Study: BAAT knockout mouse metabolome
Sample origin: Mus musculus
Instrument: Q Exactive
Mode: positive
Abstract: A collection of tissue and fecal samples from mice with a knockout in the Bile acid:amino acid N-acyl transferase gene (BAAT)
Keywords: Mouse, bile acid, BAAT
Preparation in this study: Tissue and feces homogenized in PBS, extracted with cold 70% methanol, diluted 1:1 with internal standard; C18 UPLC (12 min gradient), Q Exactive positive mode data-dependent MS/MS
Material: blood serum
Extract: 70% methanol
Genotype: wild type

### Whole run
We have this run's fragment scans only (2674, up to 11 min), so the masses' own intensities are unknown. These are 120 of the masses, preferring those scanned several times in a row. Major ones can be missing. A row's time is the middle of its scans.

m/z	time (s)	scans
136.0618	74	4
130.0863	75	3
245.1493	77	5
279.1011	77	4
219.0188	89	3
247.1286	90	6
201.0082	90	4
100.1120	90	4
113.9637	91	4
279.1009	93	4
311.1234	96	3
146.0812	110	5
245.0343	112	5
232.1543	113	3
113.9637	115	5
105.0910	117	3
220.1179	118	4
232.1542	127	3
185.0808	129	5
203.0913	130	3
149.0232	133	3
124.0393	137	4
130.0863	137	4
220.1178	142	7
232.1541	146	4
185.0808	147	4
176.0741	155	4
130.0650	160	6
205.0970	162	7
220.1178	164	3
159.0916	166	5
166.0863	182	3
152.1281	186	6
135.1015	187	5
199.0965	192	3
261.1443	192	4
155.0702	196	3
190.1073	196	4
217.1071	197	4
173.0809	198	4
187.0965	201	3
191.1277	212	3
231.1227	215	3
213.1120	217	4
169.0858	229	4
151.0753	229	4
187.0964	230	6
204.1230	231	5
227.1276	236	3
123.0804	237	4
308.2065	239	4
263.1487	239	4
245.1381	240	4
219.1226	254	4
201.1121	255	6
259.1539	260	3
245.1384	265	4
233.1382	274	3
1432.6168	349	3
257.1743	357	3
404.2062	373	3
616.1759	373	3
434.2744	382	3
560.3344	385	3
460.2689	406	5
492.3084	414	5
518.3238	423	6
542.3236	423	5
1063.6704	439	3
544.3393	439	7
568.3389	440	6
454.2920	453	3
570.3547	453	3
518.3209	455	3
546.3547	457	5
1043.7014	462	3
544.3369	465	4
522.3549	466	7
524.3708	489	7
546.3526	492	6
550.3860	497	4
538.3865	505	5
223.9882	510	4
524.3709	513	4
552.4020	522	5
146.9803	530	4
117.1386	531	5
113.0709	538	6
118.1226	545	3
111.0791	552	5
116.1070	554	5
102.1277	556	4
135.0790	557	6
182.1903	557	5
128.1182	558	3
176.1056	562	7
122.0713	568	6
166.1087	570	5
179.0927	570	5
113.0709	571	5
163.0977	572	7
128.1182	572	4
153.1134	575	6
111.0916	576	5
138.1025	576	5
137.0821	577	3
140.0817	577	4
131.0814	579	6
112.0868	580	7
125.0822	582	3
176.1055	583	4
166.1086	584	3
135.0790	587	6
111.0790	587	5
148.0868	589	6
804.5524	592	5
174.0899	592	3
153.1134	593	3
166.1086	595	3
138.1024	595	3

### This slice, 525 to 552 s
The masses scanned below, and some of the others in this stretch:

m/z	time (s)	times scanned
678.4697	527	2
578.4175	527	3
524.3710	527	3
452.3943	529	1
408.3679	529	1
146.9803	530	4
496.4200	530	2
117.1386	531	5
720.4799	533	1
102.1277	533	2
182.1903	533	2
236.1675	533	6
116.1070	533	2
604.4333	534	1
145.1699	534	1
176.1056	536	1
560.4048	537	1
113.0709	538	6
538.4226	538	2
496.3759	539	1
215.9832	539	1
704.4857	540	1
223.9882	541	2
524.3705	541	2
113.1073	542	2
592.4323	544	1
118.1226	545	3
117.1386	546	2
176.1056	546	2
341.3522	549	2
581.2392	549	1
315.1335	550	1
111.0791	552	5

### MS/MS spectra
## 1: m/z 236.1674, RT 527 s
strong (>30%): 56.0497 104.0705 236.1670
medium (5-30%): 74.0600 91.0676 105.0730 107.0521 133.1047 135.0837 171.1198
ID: Ranked ion formulas (unconfirmed): C11H26NO2S+ 0.80. The first would be C11H25NO2S as [M+H]+. If C11H26NO2S+: assigned ions: 171.1198 C10H19S+, 135.0837 C6H15OS+, 133.1047 C7H17S+, 107.0521 C4H11OS+, 104.0705 C4H10NO2+, 74.0600 C3H8NO+, 56.0497 C3H6N+. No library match.

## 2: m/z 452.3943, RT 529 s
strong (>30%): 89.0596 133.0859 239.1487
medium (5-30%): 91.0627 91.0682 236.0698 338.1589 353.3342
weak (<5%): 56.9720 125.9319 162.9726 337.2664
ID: Likely CCCCCCCCCCCCCCOCCOCCOCCOCCOCCO or a close isomer (C24H50O6, [M+NH4]+). Estimated probability 0.72. Class: Organooxygen compounds.
Annotated peaks:
  239.1487: C10H23O6+

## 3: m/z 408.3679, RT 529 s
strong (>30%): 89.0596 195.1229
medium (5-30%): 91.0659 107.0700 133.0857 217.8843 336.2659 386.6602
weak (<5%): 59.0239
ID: C22H50NO5+; most likely C22H46O5 as [M+NH4]+. No structure assigned. Estimated probability 0.83. Class: Organooxygen compounds.
Ranked candidates for C22H46O5 [M+NH4]+:
  2-[2-[2-(2-tetradecoxyethoxy)ethoxy]ethoxy]ethanol, CCCCCCCCCCCCCCOCCOCCOCCOCCO, p=0.30
  CCCCCCCCCCCCC(C)OCCOCCOCCOCCO (in silico), p=0.03
  other, p=0.67
Annotated peaks:
  195.1229: C8H19O5+
  107.0700: C4H11O3+

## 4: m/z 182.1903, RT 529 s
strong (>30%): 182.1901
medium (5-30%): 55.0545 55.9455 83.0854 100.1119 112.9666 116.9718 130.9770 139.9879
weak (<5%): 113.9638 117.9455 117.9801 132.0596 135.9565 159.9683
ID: Ion formula C12H24N+; adduct and structure open.

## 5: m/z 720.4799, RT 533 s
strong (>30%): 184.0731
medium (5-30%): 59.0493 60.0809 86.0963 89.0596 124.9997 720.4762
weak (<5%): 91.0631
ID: Tentative composition C37H71NO10P+. Estimated probability 0.75.
Annotated peaks:
  720.4762: C37H71NO10P+ precursor
  184.0731: C5H15NO4P+
  124.9997: C2H6O4P+
  86.0963: C5H12N+
  60.0809: C3H10N+
  59.0493: C3H7O+

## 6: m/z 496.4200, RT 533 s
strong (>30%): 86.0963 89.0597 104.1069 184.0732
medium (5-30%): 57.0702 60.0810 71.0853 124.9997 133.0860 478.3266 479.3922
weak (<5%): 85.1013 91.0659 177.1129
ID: Fragments with one fitting formula: 133.0860 C6H13O3+, 104.1069 C5H14NO+, 89.0597 C4H9O2+, 86.0963 C5H12N+, 71.0853 C5H11+, 60.0810 C3H10N+, 57.0702 C4H9+. Often a marker: 104.1069 (choline), 89.0597 (polyethylene glycol unit); isomers are possible. No confident formula. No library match.

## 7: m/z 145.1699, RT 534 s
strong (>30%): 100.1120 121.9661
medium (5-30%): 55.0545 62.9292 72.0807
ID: Tentative composition C8H21N2+. Estimated probability 0.71. Class: Organonitrogen compounds.
Ranked candidates for C8H20N2 [M+H]+:
  1-N,1-N,3-N,3-N-tetramethylbutane-1,3-diamine, CC(CCN(C)C)N(C)C, p=0.10
  N',N'-dimethylhexane-1,6-diamine, CN(C)CCCCCCN, p=0.07
  N,N'-diethylbutane-1,4-diamine, CCNCCCCNCC, p=0.04
  other, p=0.79
Annotated peaks:
  100.1120: C6H14N+
  72.0807: C4H10N+
  55.0545: C4H7+

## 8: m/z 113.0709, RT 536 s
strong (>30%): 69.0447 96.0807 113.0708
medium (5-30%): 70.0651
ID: C5H9N2O+; most likely C5H8N2O as [M+H]+. No structure assigned. Estimated probability 0.74.
Annotated peaks:
  113.0708: C5H9N2O+ precursor
  70.0651: C4H8N+
  69.0447: C3H5N2+

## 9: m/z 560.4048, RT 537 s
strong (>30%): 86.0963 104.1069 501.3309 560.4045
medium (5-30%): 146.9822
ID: Probably LPC O-20:0, C28H60NO6P, as [M+Na]+. Estimated probability 0.78.
Annotated peaks:
  560.4045: C28H60NNaO6P+ precursor
  501.3309: C25H51NaO6P+
  146.9822: C2H5NaO4P+
  104.1069: C5H14NO+
  86.0963: C5H12N+

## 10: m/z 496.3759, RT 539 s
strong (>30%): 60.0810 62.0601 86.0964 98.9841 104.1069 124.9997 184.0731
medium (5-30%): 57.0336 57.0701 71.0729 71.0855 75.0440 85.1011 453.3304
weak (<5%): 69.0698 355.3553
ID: Tentatively the lipid LPC O-17:0 (C25H54NO6P, [M+H]+). Estimated probability 0.59.
Annotated peaks:
  184.0731: C5H15NO4P+
  124.9997: C2H6O4P+
  104.1069: C5H14NO+
  98.9841: H4O4P+
  86.0964: C5H12N+
  85.1011: C6H13+
  75.0440: C3H7O2+
  71.0855: C5H11+
  69.0698: C5H9+
  62.0601: C2H8NO+
  60.0810: C3H10N+
  57.0701: C4H9+
  57.0336: C3H5O+

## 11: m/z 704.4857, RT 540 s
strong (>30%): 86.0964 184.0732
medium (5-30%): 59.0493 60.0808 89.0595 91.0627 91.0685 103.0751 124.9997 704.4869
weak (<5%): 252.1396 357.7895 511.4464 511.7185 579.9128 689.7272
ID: Ranked ion formulas (unconfirmed): C37H71NO9P+ 0.71; C42H67NNaO6+ 0.11. The first would be C37H70NO9P as [M+H]+. If C37H71NO9P+: assigned ions: 184.0732 C5H15NO4P+, 124.9997 C2H6O4P+, 103.0751 C5H11O2+, 86.0964 C5H12N+, 60.0808 C3H10N+, 59.0493 C3H7O+. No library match.

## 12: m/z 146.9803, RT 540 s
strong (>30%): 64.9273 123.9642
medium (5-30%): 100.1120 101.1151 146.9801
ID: Likely inorganic or metal-containing ion. Estimated probability 0.80.

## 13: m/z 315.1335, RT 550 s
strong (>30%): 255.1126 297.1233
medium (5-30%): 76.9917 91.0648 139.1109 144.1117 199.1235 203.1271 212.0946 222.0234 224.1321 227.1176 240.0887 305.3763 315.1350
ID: C17H19N2O4+; most likely C17H18N2O4 as [M+H]+. No structure assigned. Estimated probability 0.89.
Annotated peaks:
  315.1350: C17H19N2O4+ precursor
  297.1233: C17H17N2O3+
  255.1126: C15H15N2O2+
  240.0887: C14H12N2O2+•
  227.1176: C14H15N2O+
  199.1235: C13H15N2+
  139.1109: C9H15O+

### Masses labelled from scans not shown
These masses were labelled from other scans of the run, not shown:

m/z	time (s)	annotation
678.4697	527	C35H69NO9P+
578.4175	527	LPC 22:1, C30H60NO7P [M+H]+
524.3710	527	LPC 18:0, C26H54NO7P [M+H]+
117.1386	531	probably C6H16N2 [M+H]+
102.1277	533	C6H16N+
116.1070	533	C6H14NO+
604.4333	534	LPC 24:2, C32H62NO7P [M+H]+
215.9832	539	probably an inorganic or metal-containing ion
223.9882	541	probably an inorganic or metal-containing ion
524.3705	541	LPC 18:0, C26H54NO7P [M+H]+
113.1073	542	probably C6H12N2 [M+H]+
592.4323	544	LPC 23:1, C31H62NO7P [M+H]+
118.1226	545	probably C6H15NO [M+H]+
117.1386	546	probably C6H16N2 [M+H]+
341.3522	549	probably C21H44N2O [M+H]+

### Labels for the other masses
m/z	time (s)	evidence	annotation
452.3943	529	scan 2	likely CCCCCCCCCCCCCCOCCOCCOCCOCCOCCO or an isomer, C24H50O6 [M+NH4]+, usually a lab contaminant
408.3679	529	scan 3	probably C22H46O5 [M+NH4]+
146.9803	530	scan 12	probably an inorganic or metal-containing ion
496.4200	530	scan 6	not assigned
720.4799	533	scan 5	tentatively C37H71NO10P+
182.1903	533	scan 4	probably C12H24N+
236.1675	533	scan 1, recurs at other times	not assigned (perhaps background, or a peak's tail)
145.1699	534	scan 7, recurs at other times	tentatively C8H21N2+ (perhaps background, or a peak's tail)
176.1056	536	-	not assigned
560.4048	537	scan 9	likely LPC O-20:0, C28H60NO6P [M+Na]+
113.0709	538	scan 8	probably C5H8N2O [M+H]+
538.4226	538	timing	probably [M+H]+ of the molecule that gives 560.4048 (likely LPC O-20:0)
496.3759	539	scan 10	tentatively LPC O-17:0, C25H54NO6P [M+H]+
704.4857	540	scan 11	not assigned
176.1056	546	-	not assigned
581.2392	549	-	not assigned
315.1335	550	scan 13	probably C17H18N2O4 [M+H]+
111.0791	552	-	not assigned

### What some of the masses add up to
- At 537 s, 2 masses probably come from one molecule, likely LPC O-20:0 (C28H60NO6P): 560.4048 [M+Na]+ and 538.4226 [M+H]+.